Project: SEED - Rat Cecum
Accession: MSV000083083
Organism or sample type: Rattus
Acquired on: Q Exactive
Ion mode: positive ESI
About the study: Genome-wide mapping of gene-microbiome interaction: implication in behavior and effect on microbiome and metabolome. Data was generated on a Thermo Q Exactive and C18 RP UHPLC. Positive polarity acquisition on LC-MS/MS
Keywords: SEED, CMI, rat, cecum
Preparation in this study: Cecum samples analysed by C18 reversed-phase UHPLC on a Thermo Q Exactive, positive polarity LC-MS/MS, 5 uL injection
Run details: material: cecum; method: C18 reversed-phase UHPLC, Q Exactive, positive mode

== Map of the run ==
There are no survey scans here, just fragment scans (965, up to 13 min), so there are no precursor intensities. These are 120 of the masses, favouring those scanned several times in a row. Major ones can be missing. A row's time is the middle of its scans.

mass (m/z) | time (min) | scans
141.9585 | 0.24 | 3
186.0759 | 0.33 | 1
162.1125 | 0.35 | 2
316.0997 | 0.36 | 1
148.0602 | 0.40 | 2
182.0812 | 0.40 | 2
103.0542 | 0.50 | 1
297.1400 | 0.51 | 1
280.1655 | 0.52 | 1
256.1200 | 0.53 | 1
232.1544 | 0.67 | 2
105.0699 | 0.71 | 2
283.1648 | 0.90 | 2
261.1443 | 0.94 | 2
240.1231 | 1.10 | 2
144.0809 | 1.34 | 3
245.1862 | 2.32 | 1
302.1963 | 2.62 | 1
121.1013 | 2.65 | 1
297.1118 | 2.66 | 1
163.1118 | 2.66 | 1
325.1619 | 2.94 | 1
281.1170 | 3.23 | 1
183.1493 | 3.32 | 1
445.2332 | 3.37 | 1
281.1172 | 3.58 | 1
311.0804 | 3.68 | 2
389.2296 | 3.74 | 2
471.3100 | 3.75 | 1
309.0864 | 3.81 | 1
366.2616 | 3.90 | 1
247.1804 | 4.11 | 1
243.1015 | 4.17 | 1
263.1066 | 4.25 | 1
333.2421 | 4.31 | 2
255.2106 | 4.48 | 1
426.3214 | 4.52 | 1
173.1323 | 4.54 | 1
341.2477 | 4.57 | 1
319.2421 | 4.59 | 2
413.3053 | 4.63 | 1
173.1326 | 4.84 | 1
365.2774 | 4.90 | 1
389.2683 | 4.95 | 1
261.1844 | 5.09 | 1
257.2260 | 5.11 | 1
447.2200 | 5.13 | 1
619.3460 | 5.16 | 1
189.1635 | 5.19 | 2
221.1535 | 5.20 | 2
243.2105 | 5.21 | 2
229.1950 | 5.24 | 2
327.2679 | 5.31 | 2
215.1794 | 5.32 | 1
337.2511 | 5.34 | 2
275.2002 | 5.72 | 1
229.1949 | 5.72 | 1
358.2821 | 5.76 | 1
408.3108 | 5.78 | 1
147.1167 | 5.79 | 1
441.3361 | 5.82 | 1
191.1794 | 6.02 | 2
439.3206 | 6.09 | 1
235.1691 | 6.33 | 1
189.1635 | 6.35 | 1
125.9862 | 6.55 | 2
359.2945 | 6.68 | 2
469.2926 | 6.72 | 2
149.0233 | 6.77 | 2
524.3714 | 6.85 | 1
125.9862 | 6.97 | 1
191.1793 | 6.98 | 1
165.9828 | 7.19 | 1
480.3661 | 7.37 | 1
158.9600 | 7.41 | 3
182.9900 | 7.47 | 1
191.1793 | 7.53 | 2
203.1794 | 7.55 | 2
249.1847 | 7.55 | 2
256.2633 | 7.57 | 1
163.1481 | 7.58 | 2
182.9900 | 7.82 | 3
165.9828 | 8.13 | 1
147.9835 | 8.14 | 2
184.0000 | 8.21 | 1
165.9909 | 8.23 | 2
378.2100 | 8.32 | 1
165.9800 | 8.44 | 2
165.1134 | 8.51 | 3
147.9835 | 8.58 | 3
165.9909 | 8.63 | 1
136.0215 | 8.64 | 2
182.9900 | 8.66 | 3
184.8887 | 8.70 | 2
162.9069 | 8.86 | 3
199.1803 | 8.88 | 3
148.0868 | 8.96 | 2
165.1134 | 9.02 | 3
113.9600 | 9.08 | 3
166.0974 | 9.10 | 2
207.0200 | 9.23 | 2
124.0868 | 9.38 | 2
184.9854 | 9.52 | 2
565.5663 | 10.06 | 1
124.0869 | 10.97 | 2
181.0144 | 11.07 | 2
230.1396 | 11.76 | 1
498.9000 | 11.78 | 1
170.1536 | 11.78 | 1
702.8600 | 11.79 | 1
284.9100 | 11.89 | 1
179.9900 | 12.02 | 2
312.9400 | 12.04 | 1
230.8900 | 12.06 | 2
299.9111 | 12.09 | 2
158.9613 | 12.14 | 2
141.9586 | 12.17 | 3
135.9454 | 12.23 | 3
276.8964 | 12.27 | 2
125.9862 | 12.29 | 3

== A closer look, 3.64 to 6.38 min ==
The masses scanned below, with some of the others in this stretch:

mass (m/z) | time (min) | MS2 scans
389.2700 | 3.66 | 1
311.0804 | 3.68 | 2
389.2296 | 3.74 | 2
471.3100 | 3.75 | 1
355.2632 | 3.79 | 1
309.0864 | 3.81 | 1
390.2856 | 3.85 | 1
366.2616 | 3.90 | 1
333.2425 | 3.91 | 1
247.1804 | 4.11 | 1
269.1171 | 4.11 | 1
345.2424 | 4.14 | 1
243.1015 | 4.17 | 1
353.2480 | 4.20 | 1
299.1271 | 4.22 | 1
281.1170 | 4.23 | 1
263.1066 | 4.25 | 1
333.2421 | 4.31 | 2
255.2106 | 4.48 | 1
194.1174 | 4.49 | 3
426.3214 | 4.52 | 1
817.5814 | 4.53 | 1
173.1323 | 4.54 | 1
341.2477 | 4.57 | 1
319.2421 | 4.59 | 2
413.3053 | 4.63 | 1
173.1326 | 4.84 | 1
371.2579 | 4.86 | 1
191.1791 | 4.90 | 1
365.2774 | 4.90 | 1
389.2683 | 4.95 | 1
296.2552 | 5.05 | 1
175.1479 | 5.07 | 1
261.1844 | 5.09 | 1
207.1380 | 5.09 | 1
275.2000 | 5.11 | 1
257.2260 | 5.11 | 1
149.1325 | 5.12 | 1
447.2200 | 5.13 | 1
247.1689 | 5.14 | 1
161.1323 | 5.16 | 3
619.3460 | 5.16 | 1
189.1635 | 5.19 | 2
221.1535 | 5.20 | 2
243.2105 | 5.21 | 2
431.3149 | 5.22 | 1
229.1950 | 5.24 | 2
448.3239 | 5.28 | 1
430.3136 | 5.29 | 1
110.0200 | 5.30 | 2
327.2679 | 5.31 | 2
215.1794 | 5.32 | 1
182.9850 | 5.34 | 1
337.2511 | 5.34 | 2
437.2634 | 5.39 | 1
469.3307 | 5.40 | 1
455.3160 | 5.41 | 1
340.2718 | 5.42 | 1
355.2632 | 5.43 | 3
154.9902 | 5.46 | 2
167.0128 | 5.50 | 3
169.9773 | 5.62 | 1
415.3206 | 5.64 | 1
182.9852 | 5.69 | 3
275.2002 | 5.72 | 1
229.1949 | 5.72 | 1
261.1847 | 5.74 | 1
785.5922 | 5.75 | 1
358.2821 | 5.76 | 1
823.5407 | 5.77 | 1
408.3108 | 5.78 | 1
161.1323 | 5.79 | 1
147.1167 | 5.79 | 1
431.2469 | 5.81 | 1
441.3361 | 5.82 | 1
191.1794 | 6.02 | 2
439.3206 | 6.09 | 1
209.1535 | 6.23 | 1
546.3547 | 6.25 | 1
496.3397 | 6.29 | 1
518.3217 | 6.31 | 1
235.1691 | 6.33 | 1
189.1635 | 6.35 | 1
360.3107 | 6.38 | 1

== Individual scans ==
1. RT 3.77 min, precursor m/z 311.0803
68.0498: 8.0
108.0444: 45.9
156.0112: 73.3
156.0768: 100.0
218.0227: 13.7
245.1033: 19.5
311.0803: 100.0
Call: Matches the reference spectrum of Sulfadimethoxine. Formula C12H14N4O4S, ion [M+H]+, structure COc1cc(NS(=O)(=O)c2ccc(N)cc2)nc(OC)n1. (Benzene and substituted derivatives).
Annotated peaks: 108.0444 C6H6NO+ | 156.0112 C6H6NO2S+ (piece *S(=O)(=O)c1ccc(N)cc1) | 156.0768 C6H10N3O2+ (piece *Nc1cc(OC)nc(OC)n1) | 218.0227 C6H8N3O4S+ (piece *S(=O)(=O)Nc1cc(OC)nc(OC)n1) | 245.1033 C12H13N4O2+ | 311.0803 C12H15N4O4S+ precursor

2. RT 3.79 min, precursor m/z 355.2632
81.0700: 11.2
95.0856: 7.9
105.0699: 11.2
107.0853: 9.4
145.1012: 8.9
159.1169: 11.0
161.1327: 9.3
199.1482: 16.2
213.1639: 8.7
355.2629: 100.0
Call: Composition C24H35O2+; not identified further. Confidence 1.00. Class: Steroids and steroid derivatives.
Annotated peaks: 81.0700 C6H9+ | 95.0856 C7H11+ | 105.0699 C8H9+ | 107.0853 C8H11+ | 145.1012 C11H13+ | 159.1169 C12H15+ | 161.1327 C12H17+ | 199.1482 C15H19+ | 213.1639 C16H21+ | 355.2629 C24H35O2+ precursor

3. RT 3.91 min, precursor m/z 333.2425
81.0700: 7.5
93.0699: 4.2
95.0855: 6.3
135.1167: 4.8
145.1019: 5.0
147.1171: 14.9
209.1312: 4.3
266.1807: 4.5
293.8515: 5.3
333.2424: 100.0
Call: Composition C21H33O3+; not identified further. Confidence 0.99.
Annotated peaks: 81.0700 C6H9+ | 93.0699 C7H9+ | 95.0855 C7H11+ | 135.1167 C10H15+ | 145.1019 C11H13+ | 147.1171 C11H15+ | 333.2424 C21H33O3+ precursor
Chance of each structure for C21H32O3 [M+H]+: CC(=O)OC1CCC2C3CCC4=CC(O)CCC4(C)C3CCC12C: 0.22 | 5beta-dihydrodeoxycorticosterone, CC12CCC(=O)CC1CCC1C2CCC2(C)C(C(=O)CO)CCC12: 0.17 | CC(=O)OC1CCC2C3CC(=O)C4CCCCC4(C)C3CCC12C: 0.06 | etienic acid methyl ester, COC(=O)C1CCC2C3CC=C4CC(O)CCC4(C)C3CCC12C: 0.04 | other: 0.51

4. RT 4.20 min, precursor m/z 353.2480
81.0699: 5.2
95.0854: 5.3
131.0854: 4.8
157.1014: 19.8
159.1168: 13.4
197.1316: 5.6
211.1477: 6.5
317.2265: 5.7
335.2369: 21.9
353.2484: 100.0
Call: Composition C24H33O2+; not identified further. Confidence 0.99. Class: Steroids and steroid derivatives.
Annotated peaks: 81.0699 C6H9+ | 95.0854 C7H11+ | 131.0854 C10H11+ | 157.1014 C12H13+ | 159.1168 C12H15+ | 197.1316 C15H17+ | 211.1477 C16H19+ | 317.2265 C24H29+ | 335.2369 C24H31O+ | 353.2484 C24H33O2+ precursor

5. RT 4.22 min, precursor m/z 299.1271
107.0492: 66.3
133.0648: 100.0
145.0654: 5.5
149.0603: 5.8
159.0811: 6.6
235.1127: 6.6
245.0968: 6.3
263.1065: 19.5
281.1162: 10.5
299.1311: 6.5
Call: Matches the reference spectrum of Enterolactone. Formula C18H18O4, ion [M+H]+, structure O=C1OCC(Cc2cccc(O)c2)C1Cc1cccc(O)c1. Compound class: Lignans, neolignans and related compounds / Furanoid lignans.
Annotated peaks: 107.0492 C7H7O+ (piece *Cc1cccc(O)c1) | 133.0648 C9H9O+ | 145.0654 C10H9O+ | 149.0603 C9H9O2+ | 159.0811 C11H11O+ | 235.1127 C17H15O+ | 245.0968 C18H13O+ | 263.1065 C18H15O2+ | 299.1311 C18H19O4+ precursor

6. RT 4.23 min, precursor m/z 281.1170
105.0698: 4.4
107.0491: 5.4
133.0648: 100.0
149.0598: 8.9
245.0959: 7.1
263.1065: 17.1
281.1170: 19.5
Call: Appears at about the same time as scan 5, and the two masses fit one molecule, C18H18O4, as [M+H]+ there and [M+H-H2O]+ here. That would make the ion C18H17O3+.
Annotated peaks: 105.0698 C8H9+ | 107.0491 C7H7O+ | 133.0648 C9H9O+ | 149.0598 C9H9O2+ | 245.0959 C18H13O+ | 263.1065 C18H15O2+ | 281.1170 C18H17O3+ precursor

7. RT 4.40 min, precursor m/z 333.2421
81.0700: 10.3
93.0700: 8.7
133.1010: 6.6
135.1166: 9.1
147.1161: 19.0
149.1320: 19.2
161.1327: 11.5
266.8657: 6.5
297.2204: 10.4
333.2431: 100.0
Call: Composition C21H33O3+; not identified further. Confidence 1.00. Class: Steroids and steroid derivatives.
Annotated peaks: 81.0700 C6H9+ | 93.0700 C7H9+ | 133.1010 C10H13+ | 135.1166 C10H15+ | 147.1161 C11H15+ | 149.1320 C11H17+ | 161.1327 C12H17+ | 297.2204 C21H29O+ | 333.2431 C21H33O3+ precursor
Chance of each structure for C21H32O3 [M+H]+: Alfaxalone, CC(=O)C1CCC2C3CCC4CC(O)CCC4(C)C3C(=O)CC12C: 0.50 | CC12CCC(O)CC1CCC1C2=CCC2(C)C(C(=O)CO)CCC12: 0.15 | CC(=O)C12OC1CC1C3CCC4CC(O)CCC4(C)C3CCC12C: 0.04 | CC12CC3OC3CC1CCC1C2CCC2(C)C(C(=O)CO)CCC12: 0.03 | other: 0.28

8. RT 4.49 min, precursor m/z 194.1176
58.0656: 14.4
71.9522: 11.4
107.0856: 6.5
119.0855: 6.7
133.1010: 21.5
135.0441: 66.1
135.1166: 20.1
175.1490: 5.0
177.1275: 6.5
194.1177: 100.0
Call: Composition C11H16NO2+; not identified further. Confidence 1.00.
Annotated peaks: 58.0656 C3H8N+ | 107.0856 C8H11+ | 119.0855 C9H11+ | 133.1010 C10H13+ | 135.0441 C8H7O2+ | 135.1166 C10H15+ | 194.1177 C11H16NO2+ precursor

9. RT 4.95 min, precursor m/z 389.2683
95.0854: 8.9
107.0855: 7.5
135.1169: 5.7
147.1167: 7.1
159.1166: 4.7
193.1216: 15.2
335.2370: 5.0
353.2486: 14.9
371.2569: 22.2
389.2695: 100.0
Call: Composition C24H37O4+; not identified further. Confidence 1.00.
Annotated peaks: 95.0854 C7H11+ | 107.0855 C8H11+ | 135.1169 C10H15+ | 147.1167 C11H15+ | 159.1166 C12H15+ | 193.1216 C12H17O2+ | 335.2370 C24H31O+ | 353.2486 C24H33O2+ | 371.2569 C24H35O3+ | 389.2695 C24H37O4+ precursor
Chance of each structure for C24H36O4 [M+H]+: 3beta-Hydroxy-11-oxo-5beta-chol-8-en-24-oic Acid, CC(CCC(=O)O)C1CCC2C3=C(C(=O)CC21C)C1(C)CCC(O)CC1CC3: 0.24 | 3beta-Hydroxy-7-oxochol-5-en-24-oic Acid, CC(CCC(=O)O)C1CCC2C3C(=O)C=C4CC(O)CCC4(C)C3CCC12C: 0.10 | 3,6-Diketocholanic acid, CC(CCC(=O)O)C1CCC2C3CC(=O)C4CC(=O)CCC4(C)C3CCC12C: 0.06 | CC(CCC(=O)O)C1CCC2C3CCC4CC(=O)C(=O)CC4(C)C3CCC12C: 0.04 | 9(11),(5beta)-Cholenic acid-3alpha-ol-12-one, CC(CCC(=O)O)C1CCC2C3CCC4CC(O)CCC4(C)C3=CC(=O)C12C: 0.03 | other: 0.53

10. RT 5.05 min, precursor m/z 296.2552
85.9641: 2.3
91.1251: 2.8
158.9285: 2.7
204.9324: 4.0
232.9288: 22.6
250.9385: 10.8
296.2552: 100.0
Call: Reads as inorganic or metal-containing ion. Confidence 0.80.

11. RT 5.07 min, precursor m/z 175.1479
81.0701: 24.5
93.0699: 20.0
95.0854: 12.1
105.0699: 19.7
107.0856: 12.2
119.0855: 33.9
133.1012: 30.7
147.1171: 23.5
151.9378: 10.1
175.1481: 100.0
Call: Composition C13H19+; not identified further. Confidence 1.00.
Annotated peaks: 81.0701 C6H9+ | 93.0699 C7H9+ | 95.0854 C7H11+ | 105.0699 C8H9+ | 107.0856 C8H11+ | 119.0855 C9H11+ | 133.1012 C10H13+ | 147.1171 C11H15+ | 175.1481 C13H19+ precursor

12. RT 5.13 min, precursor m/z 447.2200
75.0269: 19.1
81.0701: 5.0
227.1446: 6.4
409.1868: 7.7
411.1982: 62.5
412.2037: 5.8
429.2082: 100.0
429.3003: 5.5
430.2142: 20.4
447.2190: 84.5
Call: Losses from the precursor: 2 H2O to 411.1982. Tentative formulas, best first: C25H35O5S+ 0.39. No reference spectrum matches.

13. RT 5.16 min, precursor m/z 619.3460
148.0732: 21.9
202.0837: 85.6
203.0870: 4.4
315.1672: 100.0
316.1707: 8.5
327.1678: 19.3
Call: [M+Na]+ of C33H48N4O6, probably Stercobilinogen, CCC1C(=O)NC(Cc2[nH]c(Cc3[nH]c(CC4NC(=O)C(C)C4CC)c(C)c3CCC(=O)O)c(CCC(=O)O)c2C)C1C. Confidence 0.77.
Annotated peaks: 148.0732 C7H11NNaO+ | 202.0837 C10H13NNaO2+ | 327.1678 C17H24N2NaO3+
Chance of each structure for C33H48N4O6 [M+Na]+: Stercobilinogen, CCC1C(=O)NC(Cc2[nH]c(Cc3[nH]c(CC4NC(=O)C(C)C4CC)c(C)c3CCC(=O)O)c(CCC(=O)O)c2C)C1C: 0.77 | other: 0.23

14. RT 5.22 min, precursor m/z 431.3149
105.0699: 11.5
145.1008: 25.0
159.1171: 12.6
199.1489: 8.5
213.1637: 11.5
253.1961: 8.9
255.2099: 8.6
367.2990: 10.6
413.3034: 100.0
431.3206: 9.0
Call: Composition C27H43O4+; not identified further.

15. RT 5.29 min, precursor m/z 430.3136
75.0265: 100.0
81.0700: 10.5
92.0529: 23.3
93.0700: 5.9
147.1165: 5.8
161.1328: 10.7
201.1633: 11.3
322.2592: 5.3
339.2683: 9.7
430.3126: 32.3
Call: Likely formula C27H47NO3S ([M+H-2H2O]+, ion C27H44NOS+). Confidence 0.81.
Annotated peaks: 75.0265 C3H7S+ | 81.0700 C6H9+ | 92.0529 C3H10NS+ | 93.0700 C7H9+ | 147.1165 C11H15+ | 161.1328 C12H17+ | 201.1633 C15H21+ | 339.2683 C24H35O+ | 430.3126 C27H44NOS+ precursor
Chance of each structure for C27H47NO3S [M+H-2H2O]+: CSCCNC(=O)CCC(C)C1CCC2C3C(O)CC4CC(O)CCC4(C)C3CCC12C: 0.24 | CSCCNC(=O)CCC(C)C1CCC2C3CC(O)C4CC(O)CCC4(C)C3CCC12C (in silico): 0.11 | CSCCNC(=O)CCC(C)C1CCC2C3CCC4CC(O)CCC4(C)C3CC(O)C12C: 0.04 | other: 0.61

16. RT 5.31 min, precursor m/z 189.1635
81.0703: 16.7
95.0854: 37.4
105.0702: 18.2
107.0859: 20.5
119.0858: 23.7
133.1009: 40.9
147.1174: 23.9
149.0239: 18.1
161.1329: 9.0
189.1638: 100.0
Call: Composition C14H21+; not identified further. Confidence 1.00.
Annotated peaks: 81.0703 C6H9+ | 95.0854 C7H11+ | 105.0702 C8H9+ | 107.0859 C8H11+ | 119.0858 C9H11+ | 133.1009 C10H13+ | 147.1174 C11H15+ | 161.1329 C12H17+ | 189.1638 C14H21+ precursor

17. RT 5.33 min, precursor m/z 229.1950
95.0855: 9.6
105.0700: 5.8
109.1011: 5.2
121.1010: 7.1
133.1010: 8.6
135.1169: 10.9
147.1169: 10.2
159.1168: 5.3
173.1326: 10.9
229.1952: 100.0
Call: Composition C17H25+; not identified further. Confidence 0.99.
Annotated peaks: 95.0855 C7H11+ | 105.0700 C8H9+ | 109.1011 C8H13+ | 121.1010 C9H13+ | 133.1010 C10H13+ | 135.1169 C10H15+ | 147.1169 C11H15+ | 159.1168 C12H15+ | 173.1326 C13H17+ | 229.1952 C17H25+ precursor

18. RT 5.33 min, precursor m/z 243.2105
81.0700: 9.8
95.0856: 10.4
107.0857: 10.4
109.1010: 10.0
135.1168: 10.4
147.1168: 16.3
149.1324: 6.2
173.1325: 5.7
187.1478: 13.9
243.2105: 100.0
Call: Composition C18H27+; not identified further. Confidence 1.00.
Annotated peaks: 81.0700 C6H9+ | 95.0856 C7H11+ | 107.0857 C8H11+ | 109.1010 C8H13+ | 135.1168 C10H15+ | 147.1168 C11H15+ | 149.1324 C11H17+ | 173.1325 C13H17+ | 187.1478 C14H19+ | 243.2105 C18H27+ precursor

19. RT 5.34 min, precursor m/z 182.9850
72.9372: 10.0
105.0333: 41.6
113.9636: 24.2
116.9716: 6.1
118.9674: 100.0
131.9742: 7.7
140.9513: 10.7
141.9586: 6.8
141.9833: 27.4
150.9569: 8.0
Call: Reads as inorganic or metal-containing ion. Confidence 0.80.

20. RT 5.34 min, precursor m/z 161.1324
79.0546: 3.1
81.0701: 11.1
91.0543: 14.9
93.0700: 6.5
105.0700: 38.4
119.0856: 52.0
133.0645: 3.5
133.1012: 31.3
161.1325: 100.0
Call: Composition C12H17+; not identified further. Confidence 0.99.
Annotated peaks: 79.0546 C6H7+ | 81.0701 C6H9+ | 91.0543 C7H7+ | 93.0700 C7H9+ | 105.0700 C8H9+ | 119.0856 C9H11+ | 133.1012 C10H13+ | 161.1325 C12H17+ precursor

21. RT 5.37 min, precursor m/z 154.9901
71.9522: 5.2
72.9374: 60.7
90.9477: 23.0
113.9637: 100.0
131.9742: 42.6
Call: Reads as inorganic or metal-containing ion. Confidence 0.80.

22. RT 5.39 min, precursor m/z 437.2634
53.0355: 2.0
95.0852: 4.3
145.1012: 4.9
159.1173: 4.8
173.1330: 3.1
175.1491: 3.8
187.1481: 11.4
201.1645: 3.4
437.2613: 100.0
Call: By mass alone: 173.1330 C13H17+, 159.1173 C12H15+, 145.1012 C11H13+, 95.0852 C7H11+. Formula: undetermined. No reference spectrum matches.

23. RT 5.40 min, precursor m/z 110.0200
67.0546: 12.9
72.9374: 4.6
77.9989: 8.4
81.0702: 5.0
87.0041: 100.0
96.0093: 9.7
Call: Reads as inorganic or metal-containing ion. This scan alone may not settle the call. Confidence 0.90.

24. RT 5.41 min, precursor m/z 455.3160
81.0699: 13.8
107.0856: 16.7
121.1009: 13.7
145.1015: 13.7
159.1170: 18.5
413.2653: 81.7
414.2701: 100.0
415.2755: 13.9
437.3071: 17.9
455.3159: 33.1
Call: Composition C29H43O4+; not identified further. This scan alone may not settle the call.

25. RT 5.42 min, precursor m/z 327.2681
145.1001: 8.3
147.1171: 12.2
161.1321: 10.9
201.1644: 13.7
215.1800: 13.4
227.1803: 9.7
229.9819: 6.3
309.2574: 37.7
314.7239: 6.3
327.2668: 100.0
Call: Composition C23H35O+; not identified further. Confidence 0.98. Class: Steroids and steroid derivatives.
Annotated peaks: 147.1171 C11H15+ | 161.1321 C12H17+ | 201.1644 C15H21+ | 215.1800 C16H23+ | 227.1803 C17H23+ | 309.2574 C23H33+ | 327.2668 C23H35O+ precursor

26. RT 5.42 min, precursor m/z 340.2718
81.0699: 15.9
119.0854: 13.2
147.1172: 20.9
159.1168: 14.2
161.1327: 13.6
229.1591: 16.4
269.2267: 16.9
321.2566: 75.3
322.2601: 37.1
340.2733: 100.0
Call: Best ion formula, uncertain: C24H35O+. What was isolated is the M+1 isotope of that ion. Confidence 0.78.

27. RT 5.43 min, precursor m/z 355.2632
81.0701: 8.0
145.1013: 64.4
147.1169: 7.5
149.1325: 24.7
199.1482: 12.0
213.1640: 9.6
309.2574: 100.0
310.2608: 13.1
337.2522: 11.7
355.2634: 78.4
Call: Composition C24H35O2+; not identified further. Confidence 1.00. Class: Steroids and steroid derivatives.
Annotated peaks: 81.0701 C6H9+ | 145.1013 C11H13+ | 147.1169 C11H15+ | 149.1325 C11H17+ | 199.1482 C15H19+ | 213.1640 C16H21+ | 309.2574 C23H33+ | 337.2522 C24H33O+ | 355.2634 C24H35O2+ precursor

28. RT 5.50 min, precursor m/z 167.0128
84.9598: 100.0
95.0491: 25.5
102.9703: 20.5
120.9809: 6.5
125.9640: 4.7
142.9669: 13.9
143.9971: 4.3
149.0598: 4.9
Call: Reads as inorganic or metal-containing ion. Confidence 0.80.

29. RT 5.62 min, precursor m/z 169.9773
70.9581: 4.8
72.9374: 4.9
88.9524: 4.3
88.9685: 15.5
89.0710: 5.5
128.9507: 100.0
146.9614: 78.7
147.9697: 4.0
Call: Reads as inorganic or metal-containing ion. Confidence 0.80.

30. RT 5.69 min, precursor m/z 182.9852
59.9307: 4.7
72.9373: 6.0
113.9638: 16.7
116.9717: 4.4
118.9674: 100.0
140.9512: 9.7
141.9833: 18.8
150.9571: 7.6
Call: Reads as inorganic or metal-containing ion. Confidence 0.80.

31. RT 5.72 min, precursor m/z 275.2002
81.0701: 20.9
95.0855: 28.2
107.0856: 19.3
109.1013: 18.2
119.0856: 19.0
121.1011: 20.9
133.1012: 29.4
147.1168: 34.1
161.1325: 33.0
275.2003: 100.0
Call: Composition C18H27O2+; not identified further. Confidence 1.00. Class: Fatty Acyls.
Annotated peaks: 81.0701 C6H9+ | 95.0855 C7H11+ | 107.0856 C8H11+ | 109.1013 C8H13+ | 119.0856 C9H11+ | 121.1011 C9H13+ | 133.1012 C10H13+ | 147.1168 C11H15+ | 161.1325 C12H17+ | 275.2003 C18H27O2+ precursor

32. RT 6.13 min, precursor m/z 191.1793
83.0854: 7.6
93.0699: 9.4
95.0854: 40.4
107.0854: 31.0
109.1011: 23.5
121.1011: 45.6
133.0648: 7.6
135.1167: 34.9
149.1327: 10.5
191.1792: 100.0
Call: Composition C14H23+; not identified further. Confidence 1.00.
Annotated peaks: 83.0854 C6H11+ | 93.0699 C7H9+ | 95.0854 C7H11+ | 107.0854 C8H11+ | 109.1011 C8H13+ | 121.1011 C9H13+ | 135.1167 C10H15+ | 149.1327 C11H17+ | 191.1792 C14H23+ precursor

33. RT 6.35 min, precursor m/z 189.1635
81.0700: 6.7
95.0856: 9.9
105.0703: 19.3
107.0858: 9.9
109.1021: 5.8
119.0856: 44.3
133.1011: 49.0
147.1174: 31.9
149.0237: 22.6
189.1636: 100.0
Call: Composition C14H21+; not identified further. Confidence 1.00.
Annotated peaks: 81.0700 C6H9+ | 95.0856 C7H11+ | 105.0703 C8H9+ | 107.0858 C8H11+ | 109.1021 C8H13+ | 119.0856 C9H11+ | 133.1011 C10H13+ | 147.1174 C11H15+ | 189.1636 C14H21+ precursor
Chance of each structure for C14H22O [M+H-H2O]+: C=C(C)C1CCC2(C)CCC(O)C=C2C1: 0.09 | CC1(O)CCC2C=CCC3C(C21)C3(C)C (in silico): 0.03 | CC1=CC2(C=CC(C)O2)C(C(C)C)CC1: 0.03 | other: 0.85

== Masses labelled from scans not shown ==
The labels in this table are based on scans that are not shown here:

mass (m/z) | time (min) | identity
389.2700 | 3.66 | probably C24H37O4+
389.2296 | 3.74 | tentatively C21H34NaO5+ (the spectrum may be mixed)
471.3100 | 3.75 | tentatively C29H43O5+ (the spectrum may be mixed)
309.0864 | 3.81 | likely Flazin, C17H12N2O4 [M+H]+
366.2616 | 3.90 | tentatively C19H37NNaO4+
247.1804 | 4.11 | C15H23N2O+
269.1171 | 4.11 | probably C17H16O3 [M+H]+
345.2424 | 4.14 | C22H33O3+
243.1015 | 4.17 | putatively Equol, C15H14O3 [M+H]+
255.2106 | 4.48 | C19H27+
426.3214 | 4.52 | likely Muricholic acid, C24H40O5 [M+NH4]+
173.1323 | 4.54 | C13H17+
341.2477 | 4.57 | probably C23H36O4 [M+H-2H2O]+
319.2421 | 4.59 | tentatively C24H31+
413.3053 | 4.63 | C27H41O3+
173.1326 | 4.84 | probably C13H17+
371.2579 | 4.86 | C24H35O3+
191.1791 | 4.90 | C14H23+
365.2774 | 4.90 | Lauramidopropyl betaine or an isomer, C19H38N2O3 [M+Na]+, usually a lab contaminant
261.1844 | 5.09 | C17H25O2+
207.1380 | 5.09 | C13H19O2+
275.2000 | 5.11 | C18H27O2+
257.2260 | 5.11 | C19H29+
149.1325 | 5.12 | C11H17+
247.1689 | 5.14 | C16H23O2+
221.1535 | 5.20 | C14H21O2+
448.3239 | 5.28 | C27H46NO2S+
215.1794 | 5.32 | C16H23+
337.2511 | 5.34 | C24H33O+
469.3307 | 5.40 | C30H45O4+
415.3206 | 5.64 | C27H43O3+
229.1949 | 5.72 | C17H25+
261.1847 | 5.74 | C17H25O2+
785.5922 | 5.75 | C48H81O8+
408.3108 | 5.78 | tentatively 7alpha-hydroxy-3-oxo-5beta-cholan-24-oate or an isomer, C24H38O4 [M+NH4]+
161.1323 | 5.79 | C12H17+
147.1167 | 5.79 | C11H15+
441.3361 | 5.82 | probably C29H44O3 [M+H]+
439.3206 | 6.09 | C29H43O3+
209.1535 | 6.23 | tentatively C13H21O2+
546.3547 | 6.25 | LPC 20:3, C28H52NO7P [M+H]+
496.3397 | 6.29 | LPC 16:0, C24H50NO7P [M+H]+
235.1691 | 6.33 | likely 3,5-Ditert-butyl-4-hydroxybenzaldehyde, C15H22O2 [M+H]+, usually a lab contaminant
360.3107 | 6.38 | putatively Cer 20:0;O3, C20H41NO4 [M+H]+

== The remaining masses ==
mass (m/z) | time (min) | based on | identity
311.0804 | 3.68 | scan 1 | putatively Sulfadimethoxine, C12H14N4O4S [M+H]+, often an added standard
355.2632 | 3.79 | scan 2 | C24H35O2+
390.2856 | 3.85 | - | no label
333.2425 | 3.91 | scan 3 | C21H33O3+
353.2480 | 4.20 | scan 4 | C24H33O2+
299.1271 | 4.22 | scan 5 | putatively Enterolactone, C18H18O4 [M+H]+
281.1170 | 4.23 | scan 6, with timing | probably [M+H-H2O]+ of the molecule that gives 299.1271 (putatively Enterolactone)
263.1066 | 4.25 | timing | probably [M+H-2H2O]+ of the molecule that gives 299.1271 (putatively Enterolactone)
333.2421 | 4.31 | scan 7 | C21H33O3+
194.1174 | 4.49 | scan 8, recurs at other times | C11H16NO2+ (perhaps background, or a peak's tail)
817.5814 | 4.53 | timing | probably [2M+H]+ of the molecule that gives 426.3214 (likely Muricholic acid)
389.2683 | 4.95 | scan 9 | C24H37O4+
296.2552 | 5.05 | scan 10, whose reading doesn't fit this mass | no label
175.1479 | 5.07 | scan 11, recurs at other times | C13H19+ (perhaps background, or a peak's tail)
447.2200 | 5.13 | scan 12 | no label
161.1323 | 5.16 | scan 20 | C12H17+
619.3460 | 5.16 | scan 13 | likely Stercobilinogen, C33H48N4O6 [M+Na]+
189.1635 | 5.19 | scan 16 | C14H21+
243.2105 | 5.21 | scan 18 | C18H27+
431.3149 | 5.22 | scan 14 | probably C27H43O4+
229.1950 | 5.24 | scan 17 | C17H25+
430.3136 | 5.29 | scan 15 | probably C27H47NO3S [M+H-2H2O]+
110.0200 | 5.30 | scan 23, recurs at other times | probably an inorganic or metal-containing ion (perhaps background, or a peak's tail)
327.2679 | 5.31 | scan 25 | C23H35O+
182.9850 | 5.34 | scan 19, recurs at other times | probably an inorganic or metal-containing ion (perhaps background, or a peak's tail)
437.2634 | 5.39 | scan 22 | no label
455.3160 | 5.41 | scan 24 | probably C29H43O4+
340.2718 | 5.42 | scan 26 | perhaps an isotope peak of C24H35O+
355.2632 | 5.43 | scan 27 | C24H35O2+
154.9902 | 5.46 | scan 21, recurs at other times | probably an inorganic or metal-containing ion (perhaps background, or a peak's tail)
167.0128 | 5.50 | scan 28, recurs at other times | probably an inorganic or metal-containing ion (perhaps background, or a peak's tail)
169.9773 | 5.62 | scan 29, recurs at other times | probably an inorganic or metal-containing ion (perhaps background, or a peak's tail)
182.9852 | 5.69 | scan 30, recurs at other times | probably an inorganic or metal-containing ion (perhaps background, or a peak's tail)
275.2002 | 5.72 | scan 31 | C18H27O2+
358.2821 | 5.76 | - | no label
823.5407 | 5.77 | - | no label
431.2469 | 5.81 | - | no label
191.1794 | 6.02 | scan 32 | C14H23+
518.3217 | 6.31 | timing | probably [M+Na]+ of the molecule that gives 496.3397 (LPC 16:0)
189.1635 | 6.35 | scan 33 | C14H21+

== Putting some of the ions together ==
- At 4.22 min, 3 masses probably come from one molecule, putatively Enterolactone (C18H18O4): 299.1271 [M+H]+, 281.1170 [M+H-H2O]+ and 263.1066 [M+H-2H2O]+.
- At 4.52 min, 2 masses probably come from one molecule, likely Muricholic acid (C24H40O5): 426.3214 [M+NH4]+ and 817.5814 [2M+H]+.
- At 6.29 min, 2 masses probably come from one molecule, LPC 16:0 (C24H50NO7P): 496.3397 [M+H]+ and 518.3217 [M+Na]+.